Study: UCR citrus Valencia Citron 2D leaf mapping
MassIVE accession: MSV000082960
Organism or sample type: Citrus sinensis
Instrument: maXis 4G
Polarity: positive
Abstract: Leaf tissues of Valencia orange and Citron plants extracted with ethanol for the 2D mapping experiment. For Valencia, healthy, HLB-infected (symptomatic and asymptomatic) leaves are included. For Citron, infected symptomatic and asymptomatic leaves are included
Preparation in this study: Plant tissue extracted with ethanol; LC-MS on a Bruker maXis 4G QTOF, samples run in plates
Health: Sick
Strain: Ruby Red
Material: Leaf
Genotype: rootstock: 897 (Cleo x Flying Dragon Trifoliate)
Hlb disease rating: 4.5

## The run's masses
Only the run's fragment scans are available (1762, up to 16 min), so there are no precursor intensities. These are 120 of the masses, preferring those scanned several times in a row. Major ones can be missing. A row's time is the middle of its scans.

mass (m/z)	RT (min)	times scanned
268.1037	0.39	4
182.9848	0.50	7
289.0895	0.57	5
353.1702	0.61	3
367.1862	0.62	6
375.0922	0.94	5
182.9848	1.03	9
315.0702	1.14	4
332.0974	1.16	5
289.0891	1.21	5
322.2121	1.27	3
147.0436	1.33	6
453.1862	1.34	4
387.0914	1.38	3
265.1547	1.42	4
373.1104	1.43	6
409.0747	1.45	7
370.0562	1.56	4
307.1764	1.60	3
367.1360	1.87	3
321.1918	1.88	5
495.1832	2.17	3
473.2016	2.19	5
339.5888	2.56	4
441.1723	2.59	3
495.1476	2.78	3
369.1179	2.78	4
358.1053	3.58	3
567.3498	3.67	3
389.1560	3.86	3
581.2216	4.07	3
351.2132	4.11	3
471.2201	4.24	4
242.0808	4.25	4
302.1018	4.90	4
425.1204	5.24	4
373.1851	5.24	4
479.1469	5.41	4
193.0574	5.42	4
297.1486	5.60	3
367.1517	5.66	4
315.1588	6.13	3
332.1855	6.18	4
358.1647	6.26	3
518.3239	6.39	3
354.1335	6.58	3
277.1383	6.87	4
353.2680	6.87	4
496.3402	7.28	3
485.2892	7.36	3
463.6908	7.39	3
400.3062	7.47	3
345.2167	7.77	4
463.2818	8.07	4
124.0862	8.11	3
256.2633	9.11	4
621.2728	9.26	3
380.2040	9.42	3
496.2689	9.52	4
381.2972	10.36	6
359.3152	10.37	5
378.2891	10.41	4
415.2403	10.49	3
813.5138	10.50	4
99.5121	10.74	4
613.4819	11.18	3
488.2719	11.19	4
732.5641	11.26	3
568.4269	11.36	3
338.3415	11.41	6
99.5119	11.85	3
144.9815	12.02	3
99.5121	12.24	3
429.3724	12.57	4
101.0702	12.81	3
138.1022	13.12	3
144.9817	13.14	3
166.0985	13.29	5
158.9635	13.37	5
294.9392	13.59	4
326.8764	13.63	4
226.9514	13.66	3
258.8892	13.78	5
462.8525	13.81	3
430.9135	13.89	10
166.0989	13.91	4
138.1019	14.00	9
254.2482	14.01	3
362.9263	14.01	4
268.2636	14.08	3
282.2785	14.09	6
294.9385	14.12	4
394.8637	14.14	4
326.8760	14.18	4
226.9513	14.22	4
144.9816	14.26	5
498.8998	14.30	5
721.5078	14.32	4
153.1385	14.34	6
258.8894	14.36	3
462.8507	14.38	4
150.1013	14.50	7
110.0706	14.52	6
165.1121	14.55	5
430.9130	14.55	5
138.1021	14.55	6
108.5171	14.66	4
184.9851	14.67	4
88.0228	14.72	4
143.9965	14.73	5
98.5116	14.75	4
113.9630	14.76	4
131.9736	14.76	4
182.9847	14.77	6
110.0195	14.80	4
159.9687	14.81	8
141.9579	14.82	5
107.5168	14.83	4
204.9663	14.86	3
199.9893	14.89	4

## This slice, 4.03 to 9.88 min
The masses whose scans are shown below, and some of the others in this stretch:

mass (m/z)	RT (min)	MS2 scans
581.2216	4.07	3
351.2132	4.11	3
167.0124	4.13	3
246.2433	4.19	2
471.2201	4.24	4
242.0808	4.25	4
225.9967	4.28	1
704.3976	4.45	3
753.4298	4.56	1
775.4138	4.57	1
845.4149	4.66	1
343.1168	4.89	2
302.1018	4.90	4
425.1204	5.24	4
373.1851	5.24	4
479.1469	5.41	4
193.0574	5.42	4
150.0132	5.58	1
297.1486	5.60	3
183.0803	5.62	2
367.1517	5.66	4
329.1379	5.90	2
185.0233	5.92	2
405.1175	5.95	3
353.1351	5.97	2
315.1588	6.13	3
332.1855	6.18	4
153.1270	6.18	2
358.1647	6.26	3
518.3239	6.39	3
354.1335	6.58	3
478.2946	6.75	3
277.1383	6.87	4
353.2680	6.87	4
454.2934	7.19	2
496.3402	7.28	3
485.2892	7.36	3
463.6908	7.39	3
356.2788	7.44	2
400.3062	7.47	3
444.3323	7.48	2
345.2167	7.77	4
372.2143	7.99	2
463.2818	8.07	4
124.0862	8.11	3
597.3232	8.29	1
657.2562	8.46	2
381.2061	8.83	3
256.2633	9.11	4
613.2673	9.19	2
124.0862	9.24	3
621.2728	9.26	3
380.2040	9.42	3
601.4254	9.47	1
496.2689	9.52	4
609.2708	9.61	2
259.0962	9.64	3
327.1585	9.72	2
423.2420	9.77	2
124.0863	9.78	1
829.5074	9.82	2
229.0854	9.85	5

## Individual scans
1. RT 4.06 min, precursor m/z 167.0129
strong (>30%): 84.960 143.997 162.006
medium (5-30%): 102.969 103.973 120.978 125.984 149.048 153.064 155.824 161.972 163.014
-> Likely inorganic or metal-containing ion.

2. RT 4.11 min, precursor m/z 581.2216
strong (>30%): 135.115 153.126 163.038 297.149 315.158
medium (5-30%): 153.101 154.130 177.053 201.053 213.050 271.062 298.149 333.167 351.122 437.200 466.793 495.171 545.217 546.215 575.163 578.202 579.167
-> Tentative composition C28H37O13+.
Peak formulas, by exact mass: 333.167 C19H25O5+; 315.158 C19H23O4+; 297.149 C19H21O3+; 271.062 C15H11O5+; 201.053 C12H9O3+; 177.053 C10H9O3+; 163.038 C9H7O3+; 153.126 C10H17O+; 135.115 C10H15+

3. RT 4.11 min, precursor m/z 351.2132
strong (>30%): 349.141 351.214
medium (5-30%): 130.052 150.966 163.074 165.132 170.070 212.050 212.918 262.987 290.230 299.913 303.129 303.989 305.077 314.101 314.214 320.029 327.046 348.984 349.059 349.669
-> Tentative composition C18H32NaO5+. This ion alone may not settle the call.

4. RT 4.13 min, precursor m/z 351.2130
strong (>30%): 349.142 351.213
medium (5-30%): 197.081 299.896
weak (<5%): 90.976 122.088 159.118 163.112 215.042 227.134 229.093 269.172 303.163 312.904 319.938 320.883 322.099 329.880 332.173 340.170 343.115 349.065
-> The ion is C18H32NaO5+. This ion alone may not settle the call.

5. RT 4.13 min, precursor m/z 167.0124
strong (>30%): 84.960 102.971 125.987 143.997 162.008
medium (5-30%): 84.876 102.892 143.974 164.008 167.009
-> Likely inorganic or metal-containing ion.

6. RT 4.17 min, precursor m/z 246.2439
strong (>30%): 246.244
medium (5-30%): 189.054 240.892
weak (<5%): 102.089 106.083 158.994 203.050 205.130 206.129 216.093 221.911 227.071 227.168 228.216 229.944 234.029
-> Tentative composition C14H32NO2+.

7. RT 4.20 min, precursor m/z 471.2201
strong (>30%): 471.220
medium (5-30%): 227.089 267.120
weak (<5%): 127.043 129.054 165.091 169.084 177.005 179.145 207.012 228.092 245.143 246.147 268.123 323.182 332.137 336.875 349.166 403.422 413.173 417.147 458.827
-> Tentative composition C21H36NaO10+. A better scan would help confirm this.
Peak formulas, by exact mass: 471.220 C21H36NaO10+ precursor; 349.166 C19H25O6+; 323.182 C16H28NaO5+; 227.089 C9H16NaO5+; 165.091 C10H13O2+; 129.054 C6H9O3+

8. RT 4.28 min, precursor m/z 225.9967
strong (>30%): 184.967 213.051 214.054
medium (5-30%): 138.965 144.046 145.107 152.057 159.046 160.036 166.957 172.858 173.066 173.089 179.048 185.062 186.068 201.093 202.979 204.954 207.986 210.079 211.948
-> Precursor loses H2O to 207.986. No formula scored well. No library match.

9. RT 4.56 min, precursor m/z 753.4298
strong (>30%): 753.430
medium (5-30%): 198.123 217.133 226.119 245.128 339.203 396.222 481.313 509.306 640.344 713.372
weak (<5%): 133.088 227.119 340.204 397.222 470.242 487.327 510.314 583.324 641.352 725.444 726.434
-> Likely formula C38H56N8O8 ([M+H]+, ion C38H57N8O8+). Class: Carboxylic acids and derivatives.
Peak formulas, by exact mass: 753.430 C38H57N8O8+ precursor; 245.128 C14H17N2O2+; 226.119 C10H16N3O3+; 217.133 C13H17N2O+; 198.123 C9H16N3O2+

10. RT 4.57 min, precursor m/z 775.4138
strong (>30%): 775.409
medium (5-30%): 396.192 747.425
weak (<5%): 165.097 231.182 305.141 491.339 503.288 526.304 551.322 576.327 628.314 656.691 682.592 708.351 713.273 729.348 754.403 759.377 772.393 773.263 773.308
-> Appears at about the same time as scan 9, and together they fit one molecule, C38H56N8O8, as [M+H]+ there and [M+Na]+ here. So this ion is probably C38H56N8NaO8+.
Peak formulas, by exact mass: 775.409 C38H56N8NaO8+ precursor; 759.377 C37H52N8NaO8+ loss of CH4

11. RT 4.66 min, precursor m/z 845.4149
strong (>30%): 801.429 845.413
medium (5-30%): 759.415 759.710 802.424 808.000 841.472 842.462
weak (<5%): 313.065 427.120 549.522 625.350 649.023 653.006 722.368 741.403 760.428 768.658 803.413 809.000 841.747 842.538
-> Precursor loses CO2 to 801.429, C3H2O3 to 759.415. No formula scored well. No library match.

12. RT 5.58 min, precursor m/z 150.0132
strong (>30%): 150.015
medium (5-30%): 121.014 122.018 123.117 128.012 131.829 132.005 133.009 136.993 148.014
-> Precursor loses CO to 122.018. No formula scored well. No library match.

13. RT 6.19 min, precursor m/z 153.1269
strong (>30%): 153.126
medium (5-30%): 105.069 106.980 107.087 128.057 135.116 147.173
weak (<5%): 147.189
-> Likely formula C10H16O ([M+H]+, ion C10H17O+).
Structure candidates for C10H16O [M+H]+, most likely first: Carveol, C=C(C)C1CC=C(C)C(O)C1, p=0.34; not listed, p=0.66
Peak formulas, by exact mass: 153.126 C10H17O+ precursor; 135.116 C10H15+ loss of H2O; 107.087 C8H11+ loss of C2H6O; 105.069 C8H9+

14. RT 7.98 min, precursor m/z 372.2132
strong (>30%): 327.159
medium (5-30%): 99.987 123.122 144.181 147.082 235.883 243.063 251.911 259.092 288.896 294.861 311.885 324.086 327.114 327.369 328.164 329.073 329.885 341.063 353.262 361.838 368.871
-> Tentative composition C22H30NO4+. A better scan would help confirm this.
Peak formulas, by exact mass: 327.159 C20H23O4+ loss of C2H7N; 243.063 C14H11O4+

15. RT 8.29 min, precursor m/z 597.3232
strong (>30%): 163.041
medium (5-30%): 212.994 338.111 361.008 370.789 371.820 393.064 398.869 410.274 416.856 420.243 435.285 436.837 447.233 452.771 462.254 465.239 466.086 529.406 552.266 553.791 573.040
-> Tentative composition C38H45O6+. A better scan would help confirm this. Much of the strong signal is not assigned to this ion.

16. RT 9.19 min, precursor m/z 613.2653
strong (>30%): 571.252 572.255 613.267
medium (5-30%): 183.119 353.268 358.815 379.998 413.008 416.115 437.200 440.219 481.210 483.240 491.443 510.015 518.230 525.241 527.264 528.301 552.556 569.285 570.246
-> Precursor loses C2H2O to 571.252, C3H2O3 to 527.264. No formula scored well. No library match.

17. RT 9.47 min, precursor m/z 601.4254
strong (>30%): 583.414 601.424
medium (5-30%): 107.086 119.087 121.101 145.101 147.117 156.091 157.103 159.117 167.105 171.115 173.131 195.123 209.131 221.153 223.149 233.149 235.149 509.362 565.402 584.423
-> The ion is C40H57O4+.
Peak formulas, by exact mass: 583.414 C40H55O3+ loss of H2O; 565.402 C40H53O2+ loss of 2 H2O; 509.362 C33H49O4+ loss of C7H8; 235.149 C18H19+; 223.149 C17H19+; 221.153 C14H21O2+; 209.131 C16H17+; 173.131 C13H17+; 171.115 C13H15+; 159.117 C12H15+; 147.117 C11H15+; 145.101 C11H13+; 121.101 C9H13+; 119.087 C9H11+; 107.086 C8H11+

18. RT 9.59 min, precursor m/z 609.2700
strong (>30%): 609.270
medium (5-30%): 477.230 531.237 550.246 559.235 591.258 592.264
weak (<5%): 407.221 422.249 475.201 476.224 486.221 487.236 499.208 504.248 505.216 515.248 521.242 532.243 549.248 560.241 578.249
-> Tentative composition C35H37N4O6+.
Peak formulas, by exact mass: 591.258 C35H35N4O5+ loss of H2O; 559.235 C34H31N4O4+; 549.248 C33H33N4O4+ loss of C2H4O2; 531.237 C33H31N4O3+ loss of C2H6O3; 515.248 C33H31N4O2+ loss of C2H6O4; 505.216 C32H29N2O4+; 504.248 C29H34N3O5+; 499.208 C31H31O6+; 486.221 C32H28N3O2+; 477.230 C30H29N4O2+; 476.224 C32H30NO3+; 422.249 C30H32NO+

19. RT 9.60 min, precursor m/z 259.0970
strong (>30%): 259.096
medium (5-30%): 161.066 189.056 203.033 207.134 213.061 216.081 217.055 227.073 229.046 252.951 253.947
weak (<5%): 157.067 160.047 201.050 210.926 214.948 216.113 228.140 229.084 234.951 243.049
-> Tentative composition C15H15O4+.

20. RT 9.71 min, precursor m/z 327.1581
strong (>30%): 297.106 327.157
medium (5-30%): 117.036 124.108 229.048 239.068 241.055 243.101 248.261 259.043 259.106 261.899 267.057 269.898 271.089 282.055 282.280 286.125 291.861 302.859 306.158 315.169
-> The ion is C20H23O4+. A better scan would help confirm this. Much of the strong signal is not assigned to this ion.

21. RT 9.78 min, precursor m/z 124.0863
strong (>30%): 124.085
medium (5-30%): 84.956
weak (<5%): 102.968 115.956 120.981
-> Tentative composition C6H10N3+. A better scan would help confirm this.

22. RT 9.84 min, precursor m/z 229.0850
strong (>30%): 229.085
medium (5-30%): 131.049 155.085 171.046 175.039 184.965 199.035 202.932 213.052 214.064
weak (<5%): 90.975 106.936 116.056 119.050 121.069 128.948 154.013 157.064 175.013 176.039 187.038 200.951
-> Tentative composition C14H13O3+.

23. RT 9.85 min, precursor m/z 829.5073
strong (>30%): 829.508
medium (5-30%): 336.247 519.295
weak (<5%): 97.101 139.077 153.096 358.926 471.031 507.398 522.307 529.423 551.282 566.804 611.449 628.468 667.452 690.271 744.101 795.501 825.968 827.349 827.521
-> Precursor loses C6H10O5 to 667.452. By mass alone: 97.101 C7H13+. No formula scored well. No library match.

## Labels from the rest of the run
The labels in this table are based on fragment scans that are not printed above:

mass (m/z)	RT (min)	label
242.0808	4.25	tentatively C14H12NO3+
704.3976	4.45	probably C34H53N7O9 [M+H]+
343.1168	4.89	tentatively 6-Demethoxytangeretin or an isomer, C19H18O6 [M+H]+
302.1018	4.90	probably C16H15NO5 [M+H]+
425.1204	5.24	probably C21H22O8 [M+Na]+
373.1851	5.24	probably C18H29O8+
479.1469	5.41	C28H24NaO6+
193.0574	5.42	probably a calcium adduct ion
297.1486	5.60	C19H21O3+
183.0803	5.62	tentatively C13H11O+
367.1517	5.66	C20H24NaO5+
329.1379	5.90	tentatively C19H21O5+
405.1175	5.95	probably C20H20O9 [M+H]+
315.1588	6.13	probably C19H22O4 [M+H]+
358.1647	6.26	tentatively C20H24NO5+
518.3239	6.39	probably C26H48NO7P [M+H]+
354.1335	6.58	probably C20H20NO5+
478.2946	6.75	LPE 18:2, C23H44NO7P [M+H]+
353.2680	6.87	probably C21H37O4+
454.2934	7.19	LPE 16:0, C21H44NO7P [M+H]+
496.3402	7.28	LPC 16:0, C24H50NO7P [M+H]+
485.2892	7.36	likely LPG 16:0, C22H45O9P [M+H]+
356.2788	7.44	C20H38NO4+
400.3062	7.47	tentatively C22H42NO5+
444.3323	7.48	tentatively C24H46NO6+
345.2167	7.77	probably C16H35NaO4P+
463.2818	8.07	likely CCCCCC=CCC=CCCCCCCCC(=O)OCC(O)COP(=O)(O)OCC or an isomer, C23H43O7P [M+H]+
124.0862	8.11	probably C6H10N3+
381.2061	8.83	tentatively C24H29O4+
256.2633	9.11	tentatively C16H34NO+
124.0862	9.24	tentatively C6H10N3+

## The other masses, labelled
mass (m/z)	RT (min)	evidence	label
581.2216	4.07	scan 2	tentatively C28H37O13+
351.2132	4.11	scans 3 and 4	tentatively C18H32NaO5+
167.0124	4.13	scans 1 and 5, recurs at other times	probably an inorganic or metal-containing ion (perhaps background, or a peak's tail)
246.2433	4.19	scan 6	tentatively C14H32NO2+
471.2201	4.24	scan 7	tentatively C21H36NaO10+
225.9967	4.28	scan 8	unknown
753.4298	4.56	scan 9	probably C38H56N8O8 [M+H]+
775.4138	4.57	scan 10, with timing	probably [M+Na]+ of the molecule that gives 753.4298 (C38H56N8O8)
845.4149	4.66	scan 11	unknown
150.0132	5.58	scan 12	unknown
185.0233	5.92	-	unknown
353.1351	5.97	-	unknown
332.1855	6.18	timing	probably [M+NH4]+ of the molecule that gives 315.1588 (C19H22O4)
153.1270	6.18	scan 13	probably C10H16O [M+H]+
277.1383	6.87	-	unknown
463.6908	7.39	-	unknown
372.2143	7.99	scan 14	tentatively C22H30NO4+
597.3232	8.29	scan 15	tentatively C38H45O6+ (the spectrum may be mixed)
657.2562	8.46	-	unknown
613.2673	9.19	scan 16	unknown
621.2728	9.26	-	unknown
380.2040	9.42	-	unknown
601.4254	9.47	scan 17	C40H57O4+
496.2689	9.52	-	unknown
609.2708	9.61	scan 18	tentatively C35H37N4O6+
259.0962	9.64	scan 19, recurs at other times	tentatively C15H15O4+ (perhaps background, or a peak's tail)
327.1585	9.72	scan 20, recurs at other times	probably C20H23O4+ (the spectrum may be mixed) (perhaps background, or a peak's tail)
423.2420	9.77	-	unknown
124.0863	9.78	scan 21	tentatively C6H10N3+
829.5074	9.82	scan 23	unknown
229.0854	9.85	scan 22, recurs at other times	tentatively C14H13O3+ (perhaps background, or a peak's tail)

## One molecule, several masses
- At 4.56 min, 2 masses probably come from one molecule, C38H56N8O8: 753.4298 [M+H]+ and 775.4138 [M+Na]+.
- At 6.13 min, 2 masses probably come from one molecule, C19H22O4: 315.1588 [M+H]+ and 332.1855 [M+NH4]+.